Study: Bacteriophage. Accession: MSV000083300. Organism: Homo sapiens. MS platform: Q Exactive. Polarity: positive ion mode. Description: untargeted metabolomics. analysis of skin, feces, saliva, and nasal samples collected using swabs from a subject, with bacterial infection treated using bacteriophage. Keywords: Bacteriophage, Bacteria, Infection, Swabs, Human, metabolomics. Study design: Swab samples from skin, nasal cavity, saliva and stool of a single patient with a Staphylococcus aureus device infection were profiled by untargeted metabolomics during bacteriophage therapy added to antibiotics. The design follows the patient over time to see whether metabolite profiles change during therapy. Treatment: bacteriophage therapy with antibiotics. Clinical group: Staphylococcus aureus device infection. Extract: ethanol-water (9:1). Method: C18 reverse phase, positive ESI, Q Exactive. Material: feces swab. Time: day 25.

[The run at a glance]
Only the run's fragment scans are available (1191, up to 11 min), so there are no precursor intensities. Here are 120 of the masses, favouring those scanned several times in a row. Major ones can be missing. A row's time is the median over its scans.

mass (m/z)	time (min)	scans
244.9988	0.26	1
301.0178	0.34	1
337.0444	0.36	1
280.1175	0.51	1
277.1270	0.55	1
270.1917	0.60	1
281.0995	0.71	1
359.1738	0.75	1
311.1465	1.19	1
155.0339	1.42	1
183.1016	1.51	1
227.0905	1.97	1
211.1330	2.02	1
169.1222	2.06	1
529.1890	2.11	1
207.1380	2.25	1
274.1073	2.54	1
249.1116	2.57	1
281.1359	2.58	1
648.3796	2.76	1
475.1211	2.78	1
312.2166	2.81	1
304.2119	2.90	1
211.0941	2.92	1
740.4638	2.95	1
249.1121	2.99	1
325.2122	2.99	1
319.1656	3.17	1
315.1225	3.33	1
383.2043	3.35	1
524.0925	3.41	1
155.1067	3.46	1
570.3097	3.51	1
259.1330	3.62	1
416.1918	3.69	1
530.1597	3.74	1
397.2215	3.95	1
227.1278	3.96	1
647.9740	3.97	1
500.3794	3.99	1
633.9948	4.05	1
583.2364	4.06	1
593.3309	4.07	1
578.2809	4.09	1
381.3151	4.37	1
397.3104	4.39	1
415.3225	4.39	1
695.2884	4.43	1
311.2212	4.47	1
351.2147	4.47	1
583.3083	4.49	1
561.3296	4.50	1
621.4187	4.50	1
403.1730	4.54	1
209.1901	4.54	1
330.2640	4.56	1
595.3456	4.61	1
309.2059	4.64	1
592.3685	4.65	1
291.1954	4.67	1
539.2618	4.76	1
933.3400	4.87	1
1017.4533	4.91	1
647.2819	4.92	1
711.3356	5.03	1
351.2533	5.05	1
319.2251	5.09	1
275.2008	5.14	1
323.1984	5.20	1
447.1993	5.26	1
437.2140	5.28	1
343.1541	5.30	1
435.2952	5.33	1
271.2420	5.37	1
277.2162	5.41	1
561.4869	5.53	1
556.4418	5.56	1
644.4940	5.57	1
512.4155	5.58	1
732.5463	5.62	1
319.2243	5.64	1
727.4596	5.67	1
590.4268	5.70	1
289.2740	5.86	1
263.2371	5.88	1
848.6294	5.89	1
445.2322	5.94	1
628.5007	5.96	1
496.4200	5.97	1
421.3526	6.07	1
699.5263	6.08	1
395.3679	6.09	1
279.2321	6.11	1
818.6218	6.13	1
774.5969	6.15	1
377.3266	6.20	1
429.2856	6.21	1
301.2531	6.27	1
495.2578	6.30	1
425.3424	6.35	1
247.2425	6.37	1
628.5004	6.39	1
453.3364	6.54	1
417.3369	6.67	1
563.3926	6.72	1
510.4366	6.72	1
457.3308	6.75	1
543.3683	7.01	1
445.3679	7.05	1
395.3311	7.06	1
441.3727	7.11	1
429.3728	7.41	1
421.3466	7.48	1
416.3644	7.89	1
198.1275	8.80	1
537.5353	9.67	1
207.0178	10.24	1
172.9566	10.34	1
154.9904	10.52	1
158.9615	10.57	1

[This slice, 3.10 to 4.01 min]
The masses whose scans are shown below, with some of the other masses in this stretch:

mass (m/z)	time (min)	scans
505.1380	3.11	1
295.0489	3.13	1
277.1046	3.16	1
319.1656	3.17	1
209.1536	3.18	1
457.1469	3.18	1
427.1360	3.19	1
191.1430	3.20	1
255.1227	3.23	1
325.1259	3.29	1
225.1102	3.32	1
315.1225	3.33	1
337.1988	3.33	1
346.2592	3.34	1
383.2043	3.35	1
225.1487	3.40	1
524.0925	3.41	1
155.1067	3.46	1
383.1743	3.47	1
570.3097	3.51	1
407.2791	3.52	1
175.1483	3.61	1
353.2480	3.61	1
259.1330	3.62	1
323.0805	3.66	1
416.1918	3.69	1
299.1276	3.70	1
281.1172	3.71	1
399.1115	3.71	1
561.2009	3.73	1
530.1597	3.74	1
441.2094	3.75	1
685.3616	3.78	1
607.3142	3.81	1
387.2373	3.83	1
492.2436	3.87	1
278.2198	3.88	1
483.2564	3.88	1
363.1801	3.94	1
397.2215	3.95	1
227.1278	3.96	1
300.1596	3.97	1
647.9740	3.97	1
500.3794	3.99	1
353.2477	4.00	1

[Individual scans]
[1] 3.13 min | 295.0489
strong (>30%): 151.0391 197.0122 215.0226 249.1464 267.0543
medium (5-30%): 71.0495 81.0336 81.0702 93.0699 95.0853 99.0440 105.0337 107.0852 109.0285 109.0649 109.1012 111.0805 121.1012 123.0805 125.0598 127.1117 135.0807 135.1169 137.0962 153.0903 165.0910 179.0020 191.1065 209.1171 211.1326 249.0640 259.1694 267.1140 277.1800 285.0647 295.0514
Likely metal adduct ion. A better scan would help confirm this. (p = 0.82)

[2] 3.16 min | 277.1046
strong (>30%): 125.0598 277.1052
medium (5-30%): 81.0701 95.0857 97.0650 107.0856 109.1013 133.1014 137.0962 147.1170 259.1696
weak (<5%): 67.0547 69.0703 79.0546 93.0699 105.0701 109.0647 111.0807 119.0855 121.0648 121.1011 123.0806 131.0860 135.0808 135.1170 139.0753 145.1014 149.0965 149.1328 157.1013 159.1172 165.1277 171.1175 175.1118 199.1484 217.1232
Ion C13H18NaO5+, likely [M+Na]+ of C13H18O5; structure open. (p = 0.80).
Fragment ions:
- m/z 67.0547 C5H7+
- m/z 69.0703 C5H9+
- m/z 79.0546 C6H7+
- m/z 81.0701 C6H9+
- m/z 93.0699 C7H9+
- m/z 95.0857 C7H11+
- m/z 97.0650 C6H9O+
- m/z 105.0701 C8H9+
- m/z 107.0856 C8H11+
- m/z 109.0647 C7H9O+
- m/z 109.1013 C8H13+
- m/z 111.0807 C7H11O+
- m/z 119.0855 C9H11+
- m/z 121.0648 C8H9O+
- m/z 121.1011 C9H13+
- m/z 123.0806 C8H11O+
- m/z 125.0598 C7H9O2+
- m/z 131.0860 C10H11+
- m/z 133.1014 C10H13+
- m/z 135.0808 C9H11O+
- m/z 135.1170 C10H15+
- m/z 137.0962 C9H13O+
- m/z 139.0753 C8H11O2+
- m/z 145.1014 C11H13+
- m/z 147.1170 C11H15+
- m/z 149.0965 C10H13O+
- m/z 149.1328 C11H17+
- m/z 157.1013 C12H13+
- m/z 159.1172 C12H15+
- m/z 165.1277 C11H17O+
- m/z 175.1118 C12H15O+
- m/z 277.1052 C13H18NaO5+ (precursor)

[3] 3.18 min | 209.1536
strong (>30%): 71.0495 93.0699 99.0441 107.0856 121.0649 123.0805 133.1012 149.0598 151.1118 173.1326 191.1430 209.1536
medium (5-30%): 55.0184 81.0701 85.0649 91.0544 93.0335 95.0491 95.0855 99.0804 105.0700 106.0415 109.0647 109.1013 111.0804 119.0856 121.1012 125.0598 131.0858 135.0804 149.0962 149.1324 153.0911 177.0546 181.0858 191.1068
Ion C13H21O2+, likely [M+H]+ of C13H20O2; structure open. (p = 0.77).
Possible structures for C13H20O2 [M+H]+ (probability):
- CC(=O)C=CC12OC1(C)CCCC2(C)C, p=15%
- 3,5,5-trimethyl-4-(3-oxobutyl)cyclohex-2-en-1-one, CC(=O)CCC1C(C)=CC(=O)CC1(C)C, p=9%
- not listed, p=76%
Fragment ions:
- m/z 55.0184 C3H3O+
- m/z 71.0495 C4H7O+
- m/z 81.0701 C6H9+
- m/z 85.0649 C5H9O+
- m/z 91.0544 C7H7+
- m/z 93.0335 C6H5O+
- m/z 93.0699 C7H9+
- m/z 95.0491 C6H7O+
- m/z 95.0855 C7H11+
- m/z 99.0441 C5H7O2+
- m/z 99.0804 C6H11O+
- m/z 105.0700 C8H9+
- m/z 106.0415 C7H6O+•
- m/z 107.0856 C8H11+
- m/z 109.0647 C7H9O+
- m/z 109.1013 C8H13+
- m/z 111.0804 C7H11O+ loss of C6H10O
- m/z 119.0856 C9H11+ loss of C4H10O2
- m/z 121.0649 C8H9O+ loss of C5H12O
- m/z 121.1012 C9H13+ loss of C4H8O2
- m/z 123.0805 C8H11O+ loss of C5H10O
- m/z 125.0598 C7H9O2+ loss of C6H12
- m/z 131.0858 C10H11+
- m/z 133.1012 C10H13+ loss of C3H8O2
- m/z 135.0804 C9H11O+ loss of C4H10O
- m/z 149.0962 C10H13O+ loss of C3H8O
- m/z 149.1324 C11H17+ loss of C2H4O2
- m/z 151.1118 C10H15O+ loss of C3H6O
- m/z 153.0911 C9H13O2+ loss of C4H8
- m/z 173.1326 C13H17+ loss of 2 H2O
- m/z 191.1430 C13H19O+ loss of H2O
- m/z 209.1536 C13H21O2+ (precursor)

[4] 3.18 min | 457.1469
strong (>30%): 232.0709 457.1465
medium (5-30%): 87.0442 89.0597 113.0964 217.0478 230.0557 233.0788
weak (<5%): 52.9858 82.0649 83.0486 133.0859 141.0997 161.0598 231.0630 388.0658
Ion C22H26NaO9+, likely [M+Na]+ of C22H26O9; structure open. (p = 0.88).
Possible structures for C22H26O9 [M+Na]+ (probability):
- COc1cc(C(=O)C(CO)Oc2c(OC)cc(C=CCO)cc2OC)cc(OC)c1O (in silico), p=12%
- COc1cc(C(O)C(CO)Oc2c(OC)cc(C=CCO)cc2OC)cc2c1OCO2 (in silico), p=5%
- not listed, p=83%
Fragment ions:
- m/z 83.0486 C5H7O+
- m/z 87.0442 C4H7O2+
- m/z 89.0597 C4H9O2+
- m/z 113.0964 C7H13O+
- m/z 133.0859 C6H13O3+
- m/z 161.0598 C10H9O2+
- m/z 217.0478 C10H10NaO4+
- m/z 230.0557 C11H11NaO4+•
- m/z 231.0630 C11H12NaO4+
- m/z 232.0709 C11H13NaO4+•
- m/z 233.0788 C11H14NaO4+
- m/z 457.1465 C22H26NaO9+ (precursor)

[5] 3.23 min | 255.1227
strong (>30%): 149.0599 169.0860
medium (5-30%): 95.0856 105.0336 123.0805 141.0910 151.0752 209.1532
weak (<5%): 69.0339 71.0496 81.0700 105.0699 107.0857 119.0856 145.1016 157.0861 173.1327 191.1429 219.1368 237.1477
Elutes with scan 2, and together they fit one molecule, C13H18O5, as [M+Na]+ there and [M+H]+ here. The ion is then C13H19O5+.
Fragment ions:
- m/z 95.0856 C7H11+
- m/z 105.0336 C7H5O+
- m/z 123.0805 C8H11O+
- m/z 141.0910 C8H13O2+
- m/z 145.1016 C11H13+
- m/z 149.0599 C9H9O2+
- m/z 151.0752 C9H11O2+
- m/z 169.0860 C9H13O3+ loss of C4H6O2

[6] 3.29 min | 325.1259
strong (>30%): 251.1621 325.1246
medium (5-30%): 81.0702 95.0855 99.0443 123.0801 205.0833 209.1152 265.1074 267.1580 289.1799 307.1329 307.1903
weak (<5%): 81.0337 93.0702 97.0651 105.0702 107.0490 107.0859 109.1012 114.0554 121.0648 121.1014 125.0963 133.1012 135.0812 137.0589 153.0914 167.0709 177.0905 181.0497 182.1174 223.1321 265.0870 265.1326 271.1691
Tentative composition C14H22NaO7+. A better scan would help confirm this.

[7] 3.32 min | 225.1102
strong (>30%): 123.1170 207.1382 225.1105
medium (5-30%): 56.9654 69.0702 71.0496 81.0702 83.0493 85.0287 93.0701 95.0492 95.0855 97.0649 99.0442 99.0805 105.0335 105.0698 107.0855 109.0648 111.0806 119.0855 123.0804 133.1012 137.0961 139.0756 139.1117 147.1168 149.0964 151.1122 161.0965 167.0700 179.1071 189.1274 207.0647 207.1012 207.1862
Ion C10H18NaO4+, likely [M+Na]+ of C10H18O4; structure open. (p = 0.71).
Possible structures for C10H18O4 [M+Na]+ (probability):
- Sebacic acid, O=C(O)CCCCCCCCC(=O)O, p=11%
- not listed, p=89%
Fragment ions:
- m/z 69.0702 C5H9+
- m/z 71.0496 C4H7O+
- m/z 81.0702 C6H9+
- m/z 83.0493 C5H7O+
- m/z 85.0287 C4H5O2+
- m/z 93.0701 C7H9+
- m/z 95.0492 C6H7O+
- m/z 95.0855 C7H11+
- m/z 97.0649 C6H9O+
- m/z 99.0442 C5H7O2+
- m/z 99.0805 C6H11O+
- m/z 105.0335 C7H5O+
- m/z 105.0698 C8H9+
- m/z 107.0855 C8H11+
- m/z 109.0648 C7H9O+
- m/z 111.0806 C7H11O+
- m/z 119.0855 C9H11+
- m/z 123.0804 C8H11O+
- m/z 123.1170 C9H15+
- m/z 133.1012 C10H13+
- m/z 137.0961 C9H13O+
- m/z 139.0756 C8H11O2+
- m/z 139.1117 C9H15O+ loss of CH3NaO3
- m/z 149.0964 C10H13O+
- m/z 151.1122 C10H15O+
- m/z 225.1105 C10H18NaO4+ (precursor)

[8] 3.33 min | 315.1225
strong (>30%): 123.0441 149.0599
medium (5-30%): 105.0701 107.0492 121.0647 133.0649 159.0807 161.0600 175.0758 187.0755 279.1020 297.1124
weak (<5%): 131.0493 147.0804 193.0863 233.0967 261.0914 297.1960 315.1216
Ion C18H19O5+, likely [M+H]+ of C18H18O5; structure open. (p = 0.95). Likely class: Furanoid lignans.
Possible structures for C18H18O5 [M+H]+ (probability):
- 4-Hydroxyenterolactone, O=C1OCC(Cc2cccc(O)c2)C1Cc1ccc(O)c(O)c1, p=23%
- 4'-Hydroxyenterolactone, O=C1OCC(Cc2ccc(O)c(O)c2)C1Cc1cccc(O)c1, p=20%
- 5-Hydroxyenterolactone, O=C1OCC(Cc2cccc(O)c2)C1Cc1cc(O)cc(O)c1, p=6%
- 2'-Hydroxyenterolactone, O=C1OCC(Cc2cccc(O)c2O)C1Cc1cccc(O)c1, p=5%
- not listed, p=46%
Fragment ions:
- m/z 105.0701 C8H9+
- m/z 107.0492 C7H7O+
- m/z 121.0647 C8H9O+
- m/z 123.0441 C7H7O2+
- m/z 133.0649 C9H9O+
- m/z 149.0599 C9H9O2+
- m/z 159.0807 C11H11O+
- m/z 161.0600 C10H9O2+
- m/z 175.0758 C11H11O2+
- m/z 187.0755 C12H11O2+
- m/z 261.0914 C18H13O2+ loss of 3 H2O
- m/z 279.1020 C18H15O3+ loss of 2 H2O
- m/z 297.1124 C18H17O4+ loss of H2O
- m/z 315.1216 C18H19O5+ (precursor)

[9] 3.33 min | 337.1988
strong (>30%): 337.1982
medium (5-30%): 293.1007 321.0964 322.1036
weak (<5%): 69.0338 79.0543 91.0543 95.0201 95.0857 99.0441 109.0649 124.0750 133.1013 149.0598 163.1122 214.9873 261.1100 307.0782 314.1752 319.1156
Small ions: 133.1013 C10H13+, 109.0649 C7H9O+, 99.0441 C5H7O2+, 95.0857 C7H11+, 91.0543 C7H7+, 79.0543 C6H7+, 69.0338 C4H5O+.

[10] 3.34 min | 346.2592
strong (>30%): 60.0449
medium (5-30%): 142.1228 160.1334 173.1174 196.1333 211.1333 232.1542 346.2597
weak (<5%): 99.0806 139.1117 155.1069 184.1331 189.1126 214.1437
Tentative composition C18H36NO5+. A better scan would help confirm this. (p = 0.77).
Fragment ions:
- m/z 160.1334 C8H18NO2+
- m/z 173.1174 C9H17O3+
- m/z 232.1542 C11H22NO4+
- m/z 346.2597 C18H36NO5+ (precursor)

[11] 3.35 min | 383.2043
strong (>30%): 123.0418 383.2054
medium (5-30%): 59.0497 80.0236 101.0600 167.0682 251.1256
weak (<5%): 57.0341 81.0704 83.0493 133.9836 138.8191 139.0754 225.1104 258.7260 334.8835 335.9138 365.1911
Tentative composition C18H32NaO7+. A better scan would help confirm this. (p = 0.74).
Possible structures for C18H32O7 [M+Na]+ (probability):
- Tributyl citrate, CCCCOC(=O)CC(O)(CC(=O)OCCCC)C(=O)OCCCC, p=35%
- not listed, p=65%
Fragment ions:
- m/z 59.0497 C3H7O+
- m/z 101.0600 C5H9O2+
- m/z 123.0418 C5H8NaO2+
- m/z 167.0682 C7H12NaO3+
- m/z 225.1104 C10H18NaO4+
- m/z 251.1256 C12H20NaO4+
- m/z 383.2054 C18H32NaO7+ (precursor)

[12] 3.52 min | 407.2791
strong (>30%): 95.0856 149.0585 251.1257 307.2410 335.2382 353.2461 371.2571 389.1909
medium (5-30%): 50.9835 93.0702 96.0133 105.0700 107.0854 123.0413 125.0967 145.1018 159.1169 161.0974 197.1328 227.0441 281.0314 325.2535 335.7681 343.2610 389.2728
Ion formula C24H39O5+; adduct and structure open.

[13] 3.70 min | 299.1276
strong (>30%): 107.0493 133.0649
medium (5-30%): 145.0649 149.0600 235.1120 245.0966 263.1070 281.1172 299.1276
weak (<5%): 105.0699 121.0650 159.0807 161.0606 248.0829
Neutral formula C18H18O4 ([M+H]+); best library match Enterolactone, SMILES c1c(O)cccc1CC1COC(=O)C1Cc1cccc(O)c1. (Lignans, neolignans and related compounds > Furanoid lignans).
Fragment ions:
- m/z 105.0699 C8H9+
- m/z 107.0493 C7H7O+
- m/z 121.0650 C8H9O+
- m/z 133.0649 C9H9O+
- m/z 145.0649 C10H9O+
- m/z 149.0600 C9H9O2+
- m/z 159.0807 C11H11O+
- m/z 161.0606 C10H9O2+
- m/z 235.1120 C17H15O+ loss of CH2O2 + H2O
- m/z 245.0966 C18H13O+ loss of 3 H2O
- m/z 263.1070 C18H15O2+ loss of 2 H2O
- m/z 281.1172 C18H17O3+ loss of H2O
- m/z 299.1276 C18H19O4+ (precursor)

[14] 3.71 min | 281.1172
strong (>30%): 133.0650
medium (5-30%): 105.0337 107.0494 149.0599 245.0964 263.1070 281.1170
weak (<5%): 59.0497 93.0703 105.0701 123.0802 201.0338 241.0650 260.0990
Comes out with scan 13, and the two masses fit one molecule, C18H18O4, as [M+H]+ there and [M+H-H2O]+ here. So this ion is probably C18H17O3+.
Fragment ions:
- m/z 105.0337 C7H5O+
- m/z 107.0494 C7H7O+
- m/z 133.0650 C9H9O+
- m/z 149.0599 C9H9O2+
- m/z 245.0964 C18H13O+ loss of 2 H2O
- m/z 263.1070 C18H15O2+ loss of H2O
- m/z 281.1170 C18H17O3+ (precursor)

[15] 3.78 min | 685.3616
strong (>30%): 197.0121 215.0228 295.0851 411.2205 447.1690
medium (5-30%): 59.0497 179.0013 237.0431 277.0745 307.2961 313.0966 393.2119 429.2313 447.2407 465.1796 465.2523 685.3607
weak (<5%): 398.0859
Tentative formulas, best first: C35H57O11S+, score 0.61. The first would be C35H56O11S as [M+H]+. Assuming C35H57O11S+: fragment formulas: 465.2523 C22H41O8S+, 465.1796 C20H33O10S+, 447.2407 C22H39O7S+, 447.1690 C20H31O9S+, 429.2313 C22H37O6S+, 411.2205 C22H35O5S+, 393.2119 C18H33O9+, 313.0966 C11H21O8S+, 295.0851 C11H19O7S+, 277.0745 C11H17O6S+, 237.0431 C8H13O6S+, 215.0228 C5H11O7S+, 197.0121 C5H9O6S+, 179.0013 C5H7O5S+, 59.0497 C3H7O+.

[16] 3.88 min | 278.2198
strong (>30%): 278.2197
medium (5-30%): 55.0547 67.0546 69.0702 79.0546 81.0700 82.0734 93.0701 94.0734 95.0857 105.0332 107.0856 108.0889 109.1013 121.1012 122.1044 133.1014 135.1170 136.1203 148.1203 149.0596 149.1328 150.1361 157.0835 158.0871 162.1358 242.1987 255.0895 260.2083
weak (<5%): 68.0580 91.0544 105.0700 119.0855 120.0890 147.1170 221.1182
Ion formula C18H29O2+; adduct and structure open. The selected precursor is its M+1 isotope peak. (p = 0.98)

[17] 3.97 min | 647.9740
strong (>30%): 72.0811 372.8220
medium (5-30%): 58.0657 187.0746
Small ions: 72.0811 C4H10N+, 58.0657 C3H8N+.

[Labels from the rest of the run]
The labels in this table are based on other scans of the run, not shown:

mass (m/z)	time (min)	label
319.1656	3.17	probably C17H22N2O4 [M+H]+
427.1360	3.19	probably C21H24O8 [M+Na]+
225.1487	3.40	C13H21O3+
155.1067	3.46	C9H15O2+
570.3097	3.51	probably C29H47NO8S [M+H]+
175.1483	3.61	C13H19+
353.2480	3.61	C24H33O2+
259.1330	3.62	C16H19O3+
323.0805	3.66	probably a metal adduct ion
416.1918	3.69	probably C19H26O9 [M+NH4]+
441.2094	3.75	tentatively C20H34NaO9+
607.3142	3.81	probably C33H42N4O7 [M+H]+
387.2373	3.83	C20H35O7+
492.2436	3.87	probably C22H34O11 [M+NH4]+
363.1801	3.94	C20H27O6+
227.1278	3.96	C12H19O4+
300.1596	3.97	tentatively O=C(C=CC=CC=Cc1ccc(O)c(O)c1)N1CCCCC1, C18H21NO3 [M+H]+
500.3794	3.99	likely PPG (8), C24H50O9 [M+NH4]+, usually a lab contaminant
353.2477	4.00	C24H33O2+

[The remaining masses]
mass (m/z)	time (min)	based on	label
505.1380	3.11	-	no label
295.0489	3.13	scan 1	probably a metal adduct ion
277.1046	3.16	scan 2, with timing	probably [M+Na]+ of the molecule that gives 255.1227 (C13H18O5)
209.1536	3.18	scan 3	probably C13H20O2 [M+H]+
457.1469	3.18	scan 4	probably C22H26O9 [M+Na]+
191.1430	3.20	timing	probably [M+H-H2O]+ of the molecule that gives 209.1536 (C13H20O2)
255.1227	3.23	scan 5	probably C13H18O5 [M+H]+
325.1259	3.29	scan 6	tentatively C14H22NaO7+
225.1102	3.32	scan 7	probably C10H18O4 [M+Na]+
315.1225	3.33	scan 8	probably C18H18O5 [M+H]+
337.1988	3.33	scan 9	no label
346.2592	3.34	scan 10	tentatively C18H36NO5+
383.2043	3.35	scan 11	tentatively C18H32NaO7+
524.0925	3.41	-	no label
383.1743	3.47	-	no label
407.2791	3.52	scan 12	probably C24H39O5+
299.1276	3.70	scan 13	putatively Enterolactone, C18H18O4 [M+H]+
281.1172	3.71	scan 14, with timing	probably [M+H-H2O]+ of the molecule that gives 299.1276 (putatively Enterolactone)
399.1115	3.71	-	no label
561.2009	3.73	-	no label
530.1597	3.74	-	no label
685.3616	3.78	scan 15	no label
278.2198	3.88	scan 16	perhaps an isotope peak of C18H29O2+
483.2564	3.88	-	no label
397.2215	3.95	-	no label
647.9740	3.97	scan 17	no label

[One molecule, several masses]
- At 3.18 min, 2 masses probably come from one molecule, C13H20O2: 209.1536 [M+H]+ and 191.1430 [M+H-H2O]+.
- At 3.23 min, 2 masses probably come from one molecule, C13H18O5: 255.1227 [M+H]+ and 277.1046 [M+Na]+.
- At 3.70 min, 2 masses probably come from one molecule, putatively Enterolactone (C18H18O4): 299.1276 [M+H]+ and 281.1172 [M+H-H2O]+.